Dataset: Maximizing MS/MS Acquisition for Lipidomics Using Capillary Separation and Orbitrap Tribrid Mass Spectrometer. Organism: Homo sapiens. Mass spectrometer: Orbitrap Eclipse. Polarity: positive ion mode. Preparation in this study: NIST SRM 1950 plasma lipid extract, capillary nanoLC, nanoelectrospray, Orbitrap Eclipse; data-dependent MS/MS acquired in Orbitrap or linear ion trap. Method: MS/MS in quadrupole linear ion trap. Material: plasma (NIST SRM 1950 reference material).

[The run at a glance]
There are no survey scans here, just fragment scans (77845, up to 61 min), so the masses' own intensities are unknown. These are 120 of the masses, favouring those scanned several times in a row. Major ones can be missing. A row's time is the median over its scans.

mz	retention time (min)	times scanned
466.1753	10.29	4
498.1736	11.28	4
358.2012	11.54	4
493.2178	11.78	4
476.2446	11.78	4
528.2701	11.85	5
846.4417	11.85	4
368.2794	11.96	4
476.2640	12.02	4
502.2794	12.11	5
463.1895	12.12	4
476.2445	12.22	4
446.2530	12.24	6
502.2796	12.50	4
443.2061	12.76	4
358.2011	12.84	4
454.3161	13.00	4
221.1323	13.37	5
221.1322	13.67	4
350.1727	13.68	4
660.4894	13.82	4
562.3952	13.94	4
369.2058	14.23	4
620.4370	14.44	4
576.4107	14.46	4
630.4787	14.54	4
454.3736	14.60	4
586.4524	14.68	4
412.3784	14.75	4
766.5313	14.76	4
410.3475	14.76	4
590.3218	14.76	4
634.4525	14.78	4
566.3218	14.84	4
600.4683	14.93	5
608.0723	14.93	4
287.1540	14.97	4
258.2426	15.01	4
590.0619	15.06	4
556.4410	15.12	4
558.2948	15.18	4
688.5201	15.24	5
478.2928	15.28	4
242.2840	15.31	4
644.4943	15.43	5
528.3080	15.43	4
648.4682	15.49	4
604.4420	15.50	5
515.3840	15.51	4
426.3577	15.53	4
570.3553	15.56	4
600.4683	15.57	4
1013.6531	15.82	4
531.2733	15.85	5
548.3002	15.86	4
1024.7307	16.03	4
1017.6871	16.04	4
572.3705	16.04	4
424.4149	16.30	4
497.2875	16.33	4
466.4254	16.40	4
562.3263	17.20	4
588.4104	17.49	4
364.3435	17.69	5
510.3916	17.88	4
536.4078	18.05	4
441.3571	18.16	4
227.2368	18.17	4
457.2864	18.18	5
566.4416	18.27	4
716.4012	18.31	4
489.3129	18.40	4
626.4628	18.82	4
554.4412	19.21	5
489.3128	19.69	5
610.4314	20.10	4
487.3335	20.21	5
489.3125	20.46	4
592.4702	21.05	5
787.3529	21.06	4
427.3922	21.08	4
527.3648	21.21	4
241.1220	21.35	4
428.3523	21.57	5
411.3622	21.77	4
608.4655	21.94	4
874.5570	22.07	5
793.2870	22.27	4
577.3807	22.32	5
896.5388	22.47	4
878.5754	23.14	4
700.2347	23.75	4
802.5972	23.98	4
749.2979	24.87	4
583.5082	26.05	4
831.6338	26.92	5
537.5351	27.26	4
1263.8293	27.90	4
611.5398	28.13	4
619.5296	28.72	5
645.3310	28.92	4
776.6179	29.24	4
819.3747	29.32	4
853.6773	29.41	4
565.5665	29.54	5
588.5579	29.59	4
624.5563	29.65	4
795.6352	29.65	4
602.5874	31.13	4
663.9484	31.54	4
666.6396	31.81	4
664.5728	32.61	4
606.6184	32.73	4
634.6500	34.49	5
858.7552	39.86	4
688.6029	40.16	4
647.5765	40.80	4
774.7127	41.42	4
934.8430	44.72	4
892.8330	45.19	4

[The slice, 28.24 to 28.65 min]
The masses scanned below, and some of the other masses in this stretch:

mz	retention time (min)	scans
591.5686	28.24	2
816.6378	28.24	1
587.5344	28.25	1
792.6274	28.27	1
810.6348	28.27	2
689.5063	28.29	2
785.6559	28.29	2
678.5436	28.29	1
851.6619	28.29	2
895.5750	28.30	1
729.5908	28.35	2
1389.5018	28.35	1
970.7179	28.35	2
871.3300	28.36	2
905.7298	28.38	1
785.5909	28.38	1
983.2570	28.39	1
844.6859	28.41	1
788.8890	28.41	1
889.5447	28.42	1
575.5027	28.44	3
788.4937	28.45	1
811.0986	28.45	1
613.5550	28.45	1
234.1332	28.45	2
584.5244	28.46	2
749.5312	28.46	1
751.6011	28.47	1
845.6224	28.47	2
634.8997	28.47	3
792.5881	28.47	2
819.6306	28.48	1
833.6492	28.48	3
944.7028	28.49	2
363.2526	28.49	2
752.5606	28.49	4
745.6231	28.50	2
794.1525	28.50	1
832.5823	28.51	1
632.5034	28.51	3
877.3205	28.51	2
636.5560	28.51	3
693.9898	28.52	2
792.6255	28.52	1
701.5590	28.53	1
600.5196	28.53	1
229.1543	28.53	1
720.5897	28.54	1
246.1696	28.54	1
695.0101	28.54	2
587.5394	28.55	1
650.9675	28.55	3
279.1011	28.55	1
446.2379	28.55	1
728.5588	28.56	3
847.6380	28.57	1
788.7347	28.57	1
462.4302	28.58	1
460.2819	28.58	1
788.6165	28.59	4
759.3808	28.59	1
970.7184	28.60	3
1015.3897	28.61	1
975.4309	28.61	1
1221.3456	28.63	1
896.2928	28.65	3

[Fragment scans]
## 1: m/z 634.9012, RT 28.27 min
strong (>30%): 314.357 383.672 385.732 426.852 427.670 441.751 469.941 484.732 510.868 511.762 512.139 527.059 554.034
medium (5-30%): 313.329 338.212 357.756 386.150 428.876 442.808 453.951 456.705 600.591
Reads as inorganic or metal-containing ion.

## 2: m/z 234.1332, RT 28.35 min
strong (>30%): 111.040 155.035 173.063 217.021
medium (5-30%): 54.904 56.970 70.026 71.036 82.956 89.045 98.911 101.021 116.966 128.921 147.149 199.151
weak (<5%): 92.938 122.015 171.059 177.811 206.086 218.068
Best ion formula, uncertain: C10H20NO5+. This scan alone may not settle the call. Some main peaks are unassigned, so the spectrum may be mixed.

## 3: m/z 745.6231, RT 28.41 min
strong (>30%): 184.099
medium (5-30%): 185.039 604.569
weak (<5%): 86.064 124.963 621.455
Probably PE-Cer 40:1;O2, C42H85N2O6P, as [M+H]+. This scan alone may not settle the call.
Annotated peaks:
184.099 C12H12N2+•

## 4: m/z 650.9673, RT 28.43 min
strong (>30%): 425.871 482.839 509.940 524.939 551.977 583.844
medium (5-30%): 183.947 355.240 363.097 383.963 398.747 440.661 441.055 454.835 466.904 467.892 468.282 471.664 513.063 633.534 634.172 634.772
Reads as inorganic or metal-containing ion.

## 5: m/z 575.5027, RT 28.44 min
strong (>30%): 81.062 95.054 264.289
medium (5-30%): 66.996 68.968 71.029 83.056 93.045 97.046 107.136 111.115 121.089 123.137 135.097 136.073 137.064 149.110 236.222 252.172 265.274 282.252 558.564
Composition C37H67O4+; not identified further. This scan alone may not settle the call. Some main peaks are unassigned, so the spectrum may be mixed.

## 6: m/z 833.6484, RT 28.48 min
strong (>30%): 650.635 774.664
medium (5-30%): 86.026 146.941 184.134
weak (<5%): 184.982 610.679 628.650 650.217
C47H91N2NaO6P+; most likely C47H91N2O6P as [M+Na]+. No structure assigned. This scan alone may not settle the call.

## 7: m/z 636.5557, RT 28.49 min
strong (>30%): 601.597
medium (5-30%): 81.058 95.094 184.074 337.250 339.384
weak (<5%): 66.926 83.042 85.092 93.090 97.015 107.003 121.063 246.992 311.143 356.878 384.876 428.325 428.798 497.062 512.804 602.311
Composition C39H74NO5+; not identified further. This scan alone may not settle the call. Some main peaks are unassigned, so the spectrum may be mixed.

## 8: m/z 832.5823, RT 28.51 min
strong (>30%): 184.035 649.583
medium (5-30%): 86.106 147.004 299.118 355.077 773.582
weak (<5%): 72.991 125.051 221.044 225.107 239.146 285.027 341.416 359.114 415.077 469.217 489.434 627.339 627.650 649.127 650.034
Best ion formula, uncertain: C48H83NO8P+. This scan alone may not settle the call.

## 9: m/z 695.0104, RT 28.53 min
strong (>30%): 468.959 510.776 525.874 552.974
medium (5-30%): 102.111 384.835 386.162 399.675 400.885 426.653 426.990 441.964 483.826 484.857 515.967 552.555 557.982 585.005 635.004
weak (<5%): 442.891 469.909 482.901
Reads as inorganic or metal-containing ion.

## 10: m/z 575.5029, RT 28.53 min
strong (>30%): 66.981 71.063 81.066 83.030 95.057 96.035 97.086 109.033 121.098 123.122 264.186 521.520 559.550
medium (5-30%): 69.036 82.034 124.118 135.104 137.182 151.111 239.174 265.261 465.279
Composition C37H67O4+; not identified further. This scan alone may not settle the call. Some main peaks are unassigned, so the spectrum may be mixed.

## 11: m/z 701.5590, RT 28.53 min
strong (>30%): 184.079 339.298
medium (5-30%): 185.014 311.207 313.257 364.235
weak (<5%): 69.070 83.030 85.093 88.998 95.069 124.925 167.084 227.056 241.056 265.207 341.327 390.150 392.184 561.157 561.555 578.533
Best ion formula, uncertain: C39H78N2O6P+. This scan alone may not settle the call. Some main peaks are unassigned, so the spectrum may be mixed.

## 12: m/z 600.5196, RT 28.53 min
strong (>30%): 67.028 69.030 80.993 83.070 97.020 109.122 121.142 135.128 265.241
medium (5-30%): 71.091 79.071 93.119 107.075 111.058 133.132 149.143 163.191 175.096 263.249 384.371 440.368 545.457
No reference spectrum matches. No formula scored well.

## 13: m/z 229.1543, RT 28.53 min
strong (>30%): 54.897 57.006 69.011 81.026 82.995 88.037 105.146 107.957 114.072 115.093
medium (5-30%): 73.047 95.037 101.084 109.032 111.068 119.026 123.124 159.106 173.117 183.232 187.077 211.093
Best ion formula, uncertain: C11H21N2O3+. This scan alone may not settle the call.

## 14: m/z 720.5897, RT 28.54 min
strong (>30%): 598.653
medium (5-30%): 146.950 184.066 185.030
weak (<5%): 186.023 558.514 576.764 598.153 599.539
Best ion formula, uncertain: C40H83NO7P+. Some main peaks are unassigned, so the spectrum may be mixed.

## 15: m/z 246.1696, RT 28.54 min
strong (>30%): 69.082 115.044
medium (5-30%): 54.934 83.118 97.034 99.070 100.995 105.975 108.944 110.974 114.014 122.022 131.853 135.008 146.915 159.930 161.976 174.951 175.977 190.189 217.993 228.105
Best ion formula, uncertain: C12H24NO4+. This scan alone may not settle the call. Some main peaks are unassigned, so the spectrum may be mixed.

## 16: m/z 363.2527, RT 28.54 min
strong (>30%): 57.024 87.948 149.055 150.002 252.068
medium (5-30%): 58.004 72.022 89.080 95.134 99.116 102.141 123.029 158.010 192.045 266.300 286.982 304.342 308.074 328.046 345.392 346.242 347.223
Best ion formula, uncertain: C22H35O4+. Some main peaks are unassigned, so the spectrum may be mixed.

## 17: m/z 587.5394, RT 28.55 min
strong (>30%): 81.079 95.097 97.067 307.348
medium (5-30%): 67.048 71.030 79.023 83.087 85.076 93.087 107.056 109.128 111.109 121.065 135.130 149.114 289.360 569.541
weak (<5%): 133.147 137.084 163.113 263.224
Composition C39H71O3+; not identified further. This scan alone may not settle the call. Some main peaks are unassigned, so the spectrum may be mixed.

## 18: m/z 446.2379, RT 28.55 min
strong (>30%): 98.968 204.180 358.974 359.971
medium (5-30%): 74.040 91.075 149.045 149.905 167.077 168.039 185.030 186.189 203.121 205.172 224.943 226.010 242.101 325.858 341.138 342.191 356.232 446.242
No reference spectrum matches. No formula scored well.

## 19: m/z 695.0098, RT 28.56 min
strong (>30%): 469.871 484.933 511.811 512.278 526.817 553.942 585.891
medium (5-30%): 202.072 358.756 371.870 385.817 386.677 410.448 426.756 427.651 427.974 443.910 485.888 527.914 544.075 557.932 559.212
Reads as inorganic or metal-containing ion.

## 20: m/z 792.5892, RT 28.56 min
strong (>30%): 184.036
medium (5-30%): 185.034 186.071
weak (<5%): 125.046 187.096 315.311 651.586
A weak lead: PC O-38:6, C46H82NO7P, [M+H]+.
Annotated peaks:
184.036 C4H11NO5P+

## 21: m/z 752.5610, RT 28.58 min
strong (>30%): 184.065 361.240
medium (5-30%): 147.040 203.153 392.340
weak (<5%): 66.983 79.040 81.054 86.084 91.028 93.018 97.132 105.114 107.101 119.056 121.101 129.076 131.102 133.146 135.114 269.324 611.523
Best ion formula, uncertain: C43H79NO7P+. Likely class: Glycerophospholipids. This scan alone may not settle the call.
Annotated peaks:
361.240 C25H31NO+•

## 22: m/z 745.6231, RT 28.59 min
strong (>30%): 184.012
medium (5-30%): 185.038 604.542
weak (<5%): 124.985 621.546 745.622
Best ion formula, uncertain: C42H86N2O6P+.
Annotated peaks:
604.542 C35H75NO4P+
745.622 C42H86N2O6P+ precursor

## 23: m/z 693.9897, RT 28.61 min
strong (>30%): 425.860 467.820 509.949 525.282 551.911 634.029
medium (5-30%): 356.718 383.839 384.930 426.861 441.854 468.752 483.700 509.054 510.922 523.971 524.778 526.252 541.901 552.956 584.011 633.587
Reads as inorganic or metal-containing ion.

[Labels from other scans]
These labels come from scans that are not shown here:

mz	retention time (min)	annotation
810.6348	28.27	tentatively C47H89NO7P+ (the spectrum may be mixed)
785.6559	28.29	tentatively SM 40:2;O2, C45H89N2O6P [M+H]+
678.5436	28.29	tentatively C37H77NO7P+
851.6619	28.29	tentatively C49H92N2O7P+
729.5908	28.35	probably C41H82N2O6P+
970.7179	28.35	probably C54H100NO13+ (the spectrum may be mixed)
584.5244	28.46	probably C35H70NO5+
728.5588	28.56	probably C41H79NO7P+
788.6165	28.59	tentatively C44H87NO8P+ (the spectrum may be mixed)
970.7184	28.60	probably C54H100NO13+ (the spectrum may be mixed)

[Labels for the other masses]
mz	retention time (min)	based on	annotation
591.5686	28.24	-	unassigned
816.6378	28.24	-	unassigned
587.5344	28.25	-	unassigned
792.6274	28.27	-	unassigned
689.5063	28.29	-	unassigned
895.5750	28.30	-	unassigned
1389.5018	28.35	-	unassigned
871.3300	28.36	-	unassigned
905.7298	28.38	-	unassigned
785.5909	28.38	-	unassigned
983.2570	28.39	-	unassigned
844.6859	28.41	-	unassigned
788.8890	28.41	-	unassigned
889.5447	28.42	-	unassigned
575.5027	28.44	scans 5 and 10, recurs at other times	probably C37H67O4+ (the spectrum may be mixed) (perhaps background, or a peak's tail)
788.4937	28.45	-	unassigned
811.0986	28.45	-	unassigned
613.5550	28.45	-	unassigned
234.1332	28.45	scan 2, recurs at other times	tentatively C10H20NO5+ (the spectrum may be mixed) (perhaps background, or a peak's tail)
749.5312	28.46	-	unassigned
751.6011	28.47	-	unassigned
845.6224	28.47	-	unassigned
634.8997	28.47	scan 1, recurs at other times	probably an inorganic or metal-containing ion (perhaps background, or a peak's tail)
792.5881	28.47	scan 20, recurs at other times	tentatively PC O-38:6, C46H82NO7P [M+H]+ (perhaps background, or a peak's tail)
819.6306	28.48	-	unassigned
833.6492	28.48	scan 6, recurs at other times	probably C47H91N2O6P [M+Na]+ (perhaps background, or a peak's tail)
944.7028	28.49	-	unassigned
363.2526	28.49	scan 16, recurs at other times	tentatively C22H35O4+ (the spectrum may be mixed) (perhaps background, or a peak's tail)
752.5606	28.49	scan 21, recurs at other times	tentatively C43H79NO7P+ (perhaps background, or a peak's tail)
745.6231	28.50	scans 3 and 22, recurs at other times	likely PE-Cer 40:1;O2, C42H85N2O6P [M+H]+ (perhaps background, or a peak's tail)
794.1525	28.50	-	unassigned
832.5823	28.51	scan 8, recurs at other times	tentatively C48H83NO8P+ (perhaps background, or a peak's tail)
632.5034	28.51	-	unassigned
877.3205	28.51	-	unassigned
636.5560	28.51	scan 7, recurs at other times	probably C39H74NO5+ (the spectrum may be mixed) (perhaps background, or a peak's tail)
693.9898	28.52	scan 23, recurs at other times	probably an inorganic or metal-containing ion (perhaps background, or a peak's tail)
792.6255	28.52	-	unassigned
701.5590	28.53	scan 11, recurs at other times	tentatively C39H78N2O6P+ (the spectrum may be mixed) (perhaps background, or a peak's tail)
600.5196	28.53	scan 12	unassigned
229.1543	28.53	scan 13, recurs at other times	tentatively C11H21N2O3+ (perhaps background, or a peak's tail)
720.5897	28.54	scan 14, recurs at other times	tentatively C40H83NO7P+ (the spectrum may be mixed) (perhaps background, or a peak's tail)
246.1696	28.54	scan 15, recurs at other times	tentatively C12H24NO4+ (the spectrum may be mixed) (perhaps background, or a peak's tail)
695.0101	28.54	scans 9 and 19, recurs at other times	probably an inorganic or metal-containing ion (perhaps background, or a peak's tail)
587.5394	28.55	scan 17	probably C39H71O3+ (the spectrum may be mixed)
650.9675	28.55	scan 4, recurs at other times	probably an inorganic or metal-containing ion (perhaps background, or a peak's tail)
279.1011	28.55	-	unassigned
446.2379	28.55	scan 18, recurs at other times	unassigned (perhaps background, or a peak's tail)
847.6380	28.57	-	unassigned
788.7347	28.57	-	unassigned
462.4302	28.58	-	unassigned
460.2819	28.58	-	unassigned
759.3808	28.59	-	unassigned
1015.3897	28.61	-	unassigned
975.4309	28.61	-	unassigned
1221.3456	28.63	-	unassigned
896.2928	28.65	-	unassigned